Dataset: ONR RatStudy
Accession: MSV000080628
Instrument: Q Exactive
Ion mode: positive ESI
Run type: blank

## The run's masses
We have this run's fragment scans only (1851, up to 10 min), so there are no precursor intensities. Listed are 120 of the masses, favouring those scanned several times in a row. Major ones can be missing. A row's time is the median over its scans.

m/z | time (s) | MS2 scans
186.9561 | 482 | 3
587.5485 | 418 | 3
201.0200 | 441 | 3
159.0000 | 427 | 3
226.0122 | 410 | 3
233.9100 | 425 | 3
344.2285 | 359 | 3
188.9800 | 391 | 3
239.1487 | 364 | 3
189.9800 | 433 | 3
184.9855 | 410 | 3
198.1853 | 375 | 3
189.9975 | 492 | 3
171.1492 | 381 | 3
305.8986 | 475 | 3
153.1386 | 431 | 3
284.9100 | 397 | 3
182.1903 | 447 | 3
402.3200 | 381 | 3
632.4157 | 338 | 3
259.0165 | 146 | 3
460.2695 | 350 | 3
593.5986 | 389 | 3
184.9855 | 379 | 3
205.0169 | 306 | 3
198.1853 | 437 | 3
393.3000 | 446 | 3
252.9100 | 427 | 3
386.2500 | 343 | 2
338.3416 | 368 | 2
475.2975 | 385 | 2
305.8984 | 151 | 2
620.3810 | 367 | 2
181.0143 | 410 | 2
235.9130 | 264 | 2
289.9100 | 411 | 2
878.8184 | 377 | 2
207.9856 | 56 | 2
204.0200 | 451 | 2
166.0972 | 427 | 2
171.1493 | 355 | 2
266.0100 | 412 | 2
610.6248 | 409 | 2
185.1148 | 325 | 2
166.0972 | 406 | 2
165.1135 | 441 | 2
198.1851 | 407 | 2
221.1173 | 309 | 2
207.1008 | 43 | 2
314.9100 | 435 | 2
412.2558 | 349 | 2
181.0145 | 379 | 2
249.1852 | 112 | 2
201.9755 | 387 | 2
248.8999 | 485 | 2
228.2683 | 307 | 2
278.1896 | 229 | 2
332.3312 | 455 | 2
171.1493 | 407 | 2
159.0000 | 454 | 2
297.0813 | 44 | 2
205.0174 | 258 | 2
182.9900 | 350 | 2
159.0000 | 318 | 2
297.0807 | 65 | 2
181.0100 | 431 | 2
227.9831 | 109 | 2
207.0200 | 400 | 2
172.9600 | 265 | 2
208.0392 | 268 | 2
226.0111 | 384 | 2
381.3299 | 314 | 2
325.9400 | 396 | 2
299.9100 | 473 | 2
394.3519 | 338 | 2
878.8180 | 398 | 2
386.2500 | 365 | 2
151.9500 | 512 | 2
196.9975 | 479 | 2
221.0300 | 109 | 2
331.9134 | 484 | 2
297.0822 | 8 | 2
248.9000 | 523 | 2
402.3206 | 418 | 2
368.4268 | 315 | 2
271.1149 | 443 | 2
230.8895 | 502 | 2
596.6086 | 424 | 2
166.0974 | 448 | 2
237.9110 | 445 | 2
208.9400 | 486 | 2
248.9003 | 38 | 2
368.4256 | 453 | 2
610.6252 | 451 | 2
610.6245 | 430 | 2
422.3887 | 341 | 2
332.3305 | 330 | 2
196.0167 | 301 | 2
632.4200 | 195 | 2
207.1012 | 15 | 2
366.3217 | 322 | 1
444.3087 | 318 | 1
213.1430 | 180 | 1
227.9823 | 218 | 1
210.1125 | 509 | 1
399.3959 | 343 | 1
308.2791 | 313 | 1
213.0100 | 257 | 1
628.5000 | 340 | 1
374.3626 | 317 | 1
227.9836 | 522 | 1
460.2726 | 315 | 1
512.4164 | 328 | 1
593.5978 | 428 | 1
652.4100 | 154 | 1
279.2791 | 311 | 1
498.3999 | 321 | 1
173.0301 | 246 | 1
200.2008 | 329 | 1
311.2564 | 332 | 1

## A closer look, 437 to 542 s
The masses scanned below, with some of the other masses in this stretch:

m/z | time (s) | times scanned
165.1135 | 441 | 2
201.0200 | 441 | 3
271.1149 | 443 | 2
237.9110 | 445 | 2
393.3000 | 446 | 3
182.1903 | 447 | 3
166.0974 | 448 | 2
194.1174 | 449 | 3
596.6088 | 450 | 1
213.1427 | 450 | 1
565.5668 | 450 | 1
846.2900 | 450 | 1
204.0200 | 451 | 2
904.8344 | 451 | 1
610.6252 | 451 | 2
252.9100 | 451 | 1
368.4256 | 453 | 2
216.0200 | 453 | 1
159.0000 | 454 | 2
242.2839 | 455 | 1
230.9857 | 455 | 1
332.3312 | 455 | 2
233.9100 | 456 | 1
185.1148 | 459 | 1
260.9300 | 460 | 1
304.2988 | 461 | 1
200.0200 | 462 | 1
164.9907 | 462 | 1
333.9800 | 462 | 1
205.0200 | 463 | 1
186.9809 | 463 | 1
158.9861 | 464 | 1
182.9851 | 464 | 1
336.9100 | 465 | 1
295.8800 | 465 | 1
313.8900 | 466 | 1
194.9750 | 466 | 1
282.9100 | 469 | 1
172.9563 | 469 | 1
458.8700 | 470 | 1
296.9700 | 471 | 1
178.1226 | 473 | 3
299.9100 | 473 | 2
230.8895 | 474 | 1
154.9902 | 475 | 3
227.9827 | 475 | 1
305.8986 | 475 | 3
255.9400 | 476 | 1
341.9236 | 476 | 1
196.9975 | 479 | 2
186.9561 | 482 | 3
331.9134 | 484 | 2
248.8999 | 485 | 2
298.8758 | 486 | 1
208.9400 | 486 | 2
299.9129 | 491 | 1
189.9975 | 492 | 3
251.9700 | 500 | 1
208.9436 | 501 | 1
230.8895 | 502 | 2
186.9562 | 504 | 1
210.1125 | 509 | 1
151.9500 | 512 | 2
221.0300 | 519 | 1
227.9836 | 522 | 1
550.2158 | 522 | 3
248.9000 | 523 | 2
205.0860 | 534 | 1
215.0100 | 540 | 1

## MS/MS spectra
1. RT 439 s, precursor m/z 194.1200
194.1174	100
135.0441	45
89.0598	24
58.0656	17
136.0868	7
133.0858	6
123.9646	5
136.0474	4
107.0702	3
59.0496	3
Likely formula C11H15NO2 ([M+H]+, ion C11H16NO2+). Estimated probability 0.87.
Annotated peaks: 58.0656 C3H8N+; 59.0496 C3H7O+; 135.0441 C8H7O2+ loss of C3H9N; 194.1174 C11H16NO2+ (precursor)

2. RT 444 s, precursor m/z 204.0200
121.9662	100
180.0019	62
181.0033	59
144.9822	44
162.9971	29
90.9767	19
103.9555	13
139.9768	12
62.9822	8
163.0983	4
Reads as metal adduct ion. Estimated probability 0.71.

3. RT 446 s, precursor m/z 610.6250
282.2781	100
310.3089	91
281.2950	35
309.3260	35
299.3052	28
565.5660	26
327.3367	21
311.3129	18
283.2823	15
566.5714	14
Composition C38H80N3O2+; not identified further. This ion alone may not settle the call. Estimated probability 0.91.
Annotated peaks: 281.2950 C18H37N2+; 282.2781 C18H36NO+; 299.3052 C18H39N2O+; 309.3260 C20H41N2+; 310.3089 C20H40NO+; 327.3367 C20H43N2O+; 565.5660 C36H73N2O2+ loss of C2H7N

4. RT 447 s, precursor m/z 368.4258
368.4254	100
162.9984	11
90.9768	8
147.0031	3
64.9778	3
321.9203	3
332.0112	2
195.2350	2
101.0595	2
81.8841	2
Best ion formula, uncertain: C25H54N+.

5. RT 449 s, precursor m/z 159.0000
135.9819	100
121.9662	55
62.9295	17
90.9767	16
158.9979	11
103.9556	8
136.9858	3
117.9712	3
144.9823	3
Reads as inorganic or metal-containing ion. Estimated probability 0.80.

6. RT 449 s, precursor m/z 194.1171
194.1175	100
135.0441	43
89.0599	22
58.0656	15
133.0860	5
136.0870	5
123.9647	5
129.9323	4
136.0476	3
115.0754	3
Composition C11H16NO2+; not identified further. Estimated probability 1.00.
Annotated peaks: 58.0656 C3H8N+; 115.0754 C6H11O2+ loss of C5H5N; 135.0441 C8H7O2+ loss of C3H9N; 194.1175 C11H16NO2+ (precursor)
Structure candidates for C11H16NO2 [M]+, most likely first: (4-carboxyphenyl)methyl-trimethylazanium, C[N+](C)(C)Cc1ccc(C(=O)O)cc1 0.41; other 0.59

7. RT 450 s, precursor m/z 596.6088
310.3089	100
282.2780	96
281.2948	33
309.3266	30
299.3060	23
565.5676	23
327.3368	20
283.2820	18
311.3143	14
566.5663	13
[M+NH4]+ of C37H74N2O2; a weak lead is N-[2-(heptadecanoylamino)ethyl]octadecanamide, CCCCCCCCCCCCCCCCCC(=O)NCCNC(=O)CCCCCCCCCCCCCCCC or something close to it. Estimated probability 0.51.
Annotated peaks: 281.2948 C18H37N2+; 282.2780 C18H36NO+; 299.3060 C18H39N2O+; 309.3266 C20H41N2+; 310.3089 C20H40NO+; 327.3368 C20H43N2O+; 565.5676 C36H73N2O2+ loss of CH5N; 566.5663 C35H72N3O2+ loss of C2H6

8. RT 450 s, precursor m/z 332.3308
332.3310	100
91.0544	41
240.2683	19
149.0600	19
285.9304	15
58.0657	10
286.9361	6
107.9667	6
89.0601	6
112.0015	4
[M]+ of C23H42N: Benzyl-dimethyl-tetradecylammonium, CCCCCCCCCCCCCC[N+](C)(C)Cc1ccccc1, or an isomer much like it. Estimated probability 0.91. Class: Benzene and substituted derivatives.
Annotated peaks: 58.0657 C3H8N+; 91.0544 C7H7+; 240.2683 C16H34N+ loss of C7H8; 332.3310 C23H42N+ (precursor)

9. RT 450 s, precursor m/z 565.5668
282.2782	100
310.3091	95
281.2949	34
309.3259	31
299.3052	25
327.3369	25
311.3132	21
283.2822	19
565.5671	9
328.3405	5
Likely N-[2-(hexadecanoylamino)ethyl]octadecanamide, CCCCCCCCCCCCCCCCCC(=O)NCCNC(=O)CCCCCCCCCCCCCCC or a close isomer (C36H72N2O2, [M+H]+). Estimated probability 0.73. Class: Fatty Acyls.
Annotated peaks: 281.2949 C18H37N2+; 282.2782 C18H36NO+; 299.3052 C18H39N2O+; 309.3259 C20H41N2+; 310.3091 C20H40NO+; 327.3369 C20H43N2O+; 565.5671 C36H73N2O2+ (precursor)

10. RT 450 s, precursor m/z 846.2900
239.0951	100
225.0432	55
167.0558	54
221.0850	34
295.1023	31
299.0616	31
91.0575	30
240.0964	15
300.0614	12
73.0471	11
Reads as siloxane background ion. Estimated probability 0.95.

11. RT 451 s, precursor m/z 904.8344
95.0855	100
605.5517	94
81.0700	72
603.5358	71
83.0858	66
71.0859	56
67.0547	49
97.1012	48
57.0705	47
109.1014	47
Lipid: TG 54:2 (C57H106O6, [M+NH4]+).
Annotated peaks: 57.0705 C4H9+; 67.0547 C5H7+; 71.0859 C5H11+; 81.0700 C6H9+; 83.0858 C6H11+; 95.0855 C7H11+; 97.1012 C7H13+; 109.1014 C8H13+; 603.5358 C39H71O4+; 605.5517 C39H73O4+

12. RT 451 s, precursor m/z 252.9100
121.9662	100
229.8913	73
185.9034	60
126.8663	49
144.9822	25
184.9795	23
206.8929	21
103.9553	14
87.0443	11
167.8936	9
Reads as inorganic or metal-containing ion. Estimated probability 0.80.

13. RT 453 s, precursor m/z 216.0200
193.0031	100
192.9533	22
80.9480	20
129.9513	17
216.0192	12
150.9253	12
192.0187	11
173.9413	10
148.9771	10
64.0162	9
Reads as inorganic or metal-containing ion. This scan alone may not settle the call. Estimated probability 0.68.

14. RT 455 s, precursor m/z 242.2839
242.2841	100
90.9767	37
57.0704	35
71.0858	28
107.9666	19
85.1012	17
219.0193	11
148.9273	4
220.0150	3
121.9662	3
Composition C16H36N+; not identified further. Estimated probability 1.00. Class: Organonitrogen compounds.
Annotated peaks: 57.0704 C4H9+; 71.0858 C5H11+; 85.1012 C6H13+; 242.2841 C16H36N+ (precursor)

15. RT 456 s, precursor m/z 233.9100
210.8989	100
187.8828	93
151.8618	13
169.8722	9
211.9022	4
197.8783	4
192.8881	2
Reads as inorganic or metal-containing ion. Estimated probability 0.80.

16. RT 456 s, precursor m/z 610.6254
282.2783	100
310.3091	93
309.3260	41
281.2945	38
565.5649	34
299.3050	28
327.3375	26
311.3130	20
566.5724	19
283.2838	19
Mass differences fit C2H7N to 565.5649. Tentative formulas, best first: C38H80N3O2+ 0.39. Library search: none.

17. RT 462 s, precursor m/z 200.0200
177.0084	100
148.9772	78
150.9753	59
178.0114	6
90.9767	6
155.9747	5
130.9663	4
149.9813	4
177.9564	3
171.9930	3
Reads as calcium adduct ion (CaC4H11NO4Na+). Estimated probability 0.59.

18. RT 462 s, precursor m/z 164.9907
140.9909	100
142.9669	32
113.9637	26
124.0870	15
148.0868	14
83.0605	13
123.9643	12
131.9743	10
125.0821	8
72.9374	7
Best ion formula, uncertain: C4H2N2NaO4+.

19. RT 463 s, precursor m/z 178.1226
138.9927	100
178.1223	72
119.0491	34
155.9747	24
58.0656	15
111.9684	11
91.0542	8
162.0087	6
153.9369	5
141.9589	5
Composition C11H16NO+; not identified further. This scan alone may not settle the call. Much of the strong signal is not assigned to this ion.

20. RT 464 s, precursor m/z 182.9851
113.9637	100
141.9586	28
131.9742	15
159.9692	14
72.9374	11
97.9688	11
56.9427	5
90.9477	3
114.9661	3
Reads as inorganic or metal-containing ion. Estimated probability 0.80.

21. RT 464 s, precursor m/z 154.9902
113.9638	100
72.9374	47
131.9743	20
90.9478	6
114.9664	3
Reads as inorganic or metal-containing ion. Estimated probability 0.80.

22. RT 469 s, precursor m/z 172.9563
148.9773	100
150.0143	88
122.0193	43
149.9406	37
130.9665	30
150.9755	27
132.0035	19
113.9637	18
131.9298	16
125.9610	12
Reads as inorganic or metal-containing ion. Estimated probability 0.80.

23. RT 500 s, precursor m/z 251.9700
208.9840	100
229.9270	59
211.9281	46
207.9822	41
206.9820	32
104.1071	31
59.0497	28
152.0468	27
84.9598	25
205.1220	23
No formula scored well. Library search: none.

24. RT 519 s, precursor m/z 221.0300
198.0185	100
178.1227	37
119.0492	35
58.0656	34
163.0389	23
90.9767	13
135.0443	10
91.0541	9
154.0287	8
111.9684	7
No formula scored well. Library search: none.

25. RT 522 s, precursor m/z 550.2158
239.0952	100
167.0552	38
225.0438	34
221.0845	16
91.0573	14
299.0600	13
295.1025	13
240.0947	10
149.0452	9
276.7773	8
Reads as siloxane background ion. Estimated probability 0.95.

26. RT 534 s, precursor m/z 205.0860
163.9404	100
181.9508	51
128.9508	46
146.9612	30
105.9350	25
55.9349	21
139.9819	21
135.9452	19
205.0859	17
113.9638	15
Best ion formula, uncertain: C12H13O3+. This ion alone may not settle the call. Much of the strong signal is not assigned to this ion.

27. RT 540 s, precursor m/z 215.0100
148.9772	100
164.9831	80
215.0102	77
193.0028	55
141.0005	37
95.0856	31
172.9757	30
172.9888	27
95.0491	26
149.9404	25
No formula scored well. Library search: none.

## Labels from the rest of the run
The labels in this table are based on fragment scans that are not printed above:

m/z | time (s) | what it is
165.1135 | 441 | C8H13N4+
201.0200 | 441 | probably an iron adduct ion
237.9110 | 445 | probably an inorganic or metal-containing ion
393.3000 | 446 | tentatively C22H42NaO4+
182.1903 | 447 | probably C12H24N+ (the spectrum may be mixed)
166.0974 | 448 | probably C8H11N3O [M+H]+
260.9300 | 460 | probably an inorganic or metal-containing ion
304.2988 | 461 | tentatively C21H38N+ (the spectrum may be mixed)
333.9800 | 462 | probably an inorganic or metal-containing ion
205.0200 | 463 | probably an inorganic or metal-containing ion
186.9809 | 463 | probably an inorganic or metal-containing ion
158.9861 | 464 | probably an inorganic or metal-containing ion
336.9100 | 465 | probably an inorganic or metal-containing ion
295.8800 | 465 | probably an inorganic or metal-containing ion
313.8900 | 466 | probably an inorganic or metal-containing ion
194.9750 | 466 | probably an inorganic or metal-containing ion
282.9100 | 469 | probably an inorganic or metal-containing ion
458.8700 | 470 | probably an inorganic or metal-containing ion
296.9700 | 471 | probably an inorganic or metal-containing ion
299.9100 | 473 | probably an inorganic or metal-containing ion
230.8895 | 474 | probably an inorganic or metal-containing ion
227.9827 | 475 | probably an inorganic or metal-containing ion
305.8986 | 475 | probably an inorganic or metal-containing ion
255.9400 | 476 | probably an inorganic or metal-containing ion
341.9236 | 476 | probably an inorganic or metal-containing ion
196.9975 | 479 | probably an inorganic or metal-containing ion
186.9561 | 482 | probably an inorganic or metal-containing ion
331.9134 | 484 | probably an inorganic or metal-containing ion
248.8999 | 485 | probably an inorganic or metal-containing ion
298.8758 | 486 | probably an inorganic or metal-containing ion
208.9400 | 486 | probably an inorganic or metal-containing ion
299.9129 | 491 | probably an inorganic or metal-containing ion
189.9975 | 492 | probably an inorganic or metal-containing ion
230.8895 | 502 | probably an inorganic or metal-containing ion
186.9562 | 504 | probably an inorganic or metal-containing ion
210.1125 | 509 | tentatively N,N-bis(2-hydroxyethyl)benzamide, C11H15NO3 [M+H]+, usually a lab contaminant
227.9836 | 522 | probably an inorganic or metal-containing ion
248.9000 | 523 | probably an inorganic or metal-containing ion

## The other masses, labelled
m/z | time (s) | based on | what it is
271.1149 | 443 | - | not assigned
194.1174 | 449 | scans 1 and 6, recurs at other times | probably C11H15NO2 [M+H]+ (perhaps background, or a peak's tail)
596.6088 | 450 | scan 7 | tentatively N-[2-(heptadecanoylamino)ethyl]octadecanamide or an isomer, C37H74N2O2 [M+NH4]+, usually a lab contaminant
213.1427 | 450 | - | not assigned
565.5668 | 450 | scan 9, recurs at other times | likely N-[2-(hexadecanoylamino)ethyl]octadecanamide or an isomer, C36H72N2O2 [M+H]+, usually a lab contaminant (perhaps background, or a peak's tail)
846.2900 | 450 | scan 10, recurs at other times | probably a siloxane background ion (perhaps background, or a peak's tail)
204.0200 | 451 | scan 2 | probably a metal adduct ion
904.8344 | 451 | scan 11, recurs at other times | TG 54:2, C57H106O6 [M+NH4]+ (perhaps background, or a peak's tail)
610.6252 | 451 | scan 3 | probably C38H80N3O2+
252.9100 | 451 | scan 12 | probably an inorganic or metal-containing ion
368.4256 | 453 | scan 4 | tentatively C25H54N+
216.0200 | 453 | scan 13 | probably an inorganic or metal-containing ion
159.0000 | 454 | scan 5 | probably an inorganic or metal-containing ion
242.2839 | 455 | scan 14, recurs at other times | C16H36N+ (perhaps background, or a peak's tail)
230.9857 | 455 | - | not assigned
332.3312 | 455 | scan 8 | Benzyl-dimethyl-tetradecylammonium or an isomer, C23H42N [M]+, usually a lab contaminant
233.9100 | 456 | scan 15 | probably an inorganic or metal-containing ion
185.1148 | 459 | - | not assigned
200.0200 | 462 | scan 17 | probably a calcium adduct ion
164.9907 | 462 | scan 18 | tentatively C4H2N2NaO4+
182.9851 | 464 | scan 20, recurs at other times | probably an inorganic or metal-containing ion (perhaps background, or a peak's tail)
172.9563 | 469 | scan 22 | probably an inorganic or metal-containing ion
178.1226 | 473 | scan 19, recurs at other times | probably C11H16NO+ (the spectrum may be mixed) (perhaps background, or a peak's tail)
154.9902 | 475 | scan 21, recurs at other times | probably an inorganic or metal-containing ion (perhaps background, or a peak's tail)
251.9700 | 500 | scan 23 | not assigned
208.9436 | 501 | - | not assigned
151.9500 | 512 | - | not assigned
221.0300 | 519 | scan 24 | not assigned
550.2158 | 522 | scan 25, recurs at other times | probably a siloxane background ion (perhaps background, or a peak's tail)
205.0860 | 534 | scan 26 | tentatively C12H13O3+ (the spectrum may be mixed)
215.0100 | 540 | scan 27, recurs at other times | not assigned (perhaps background, or a peak's tail)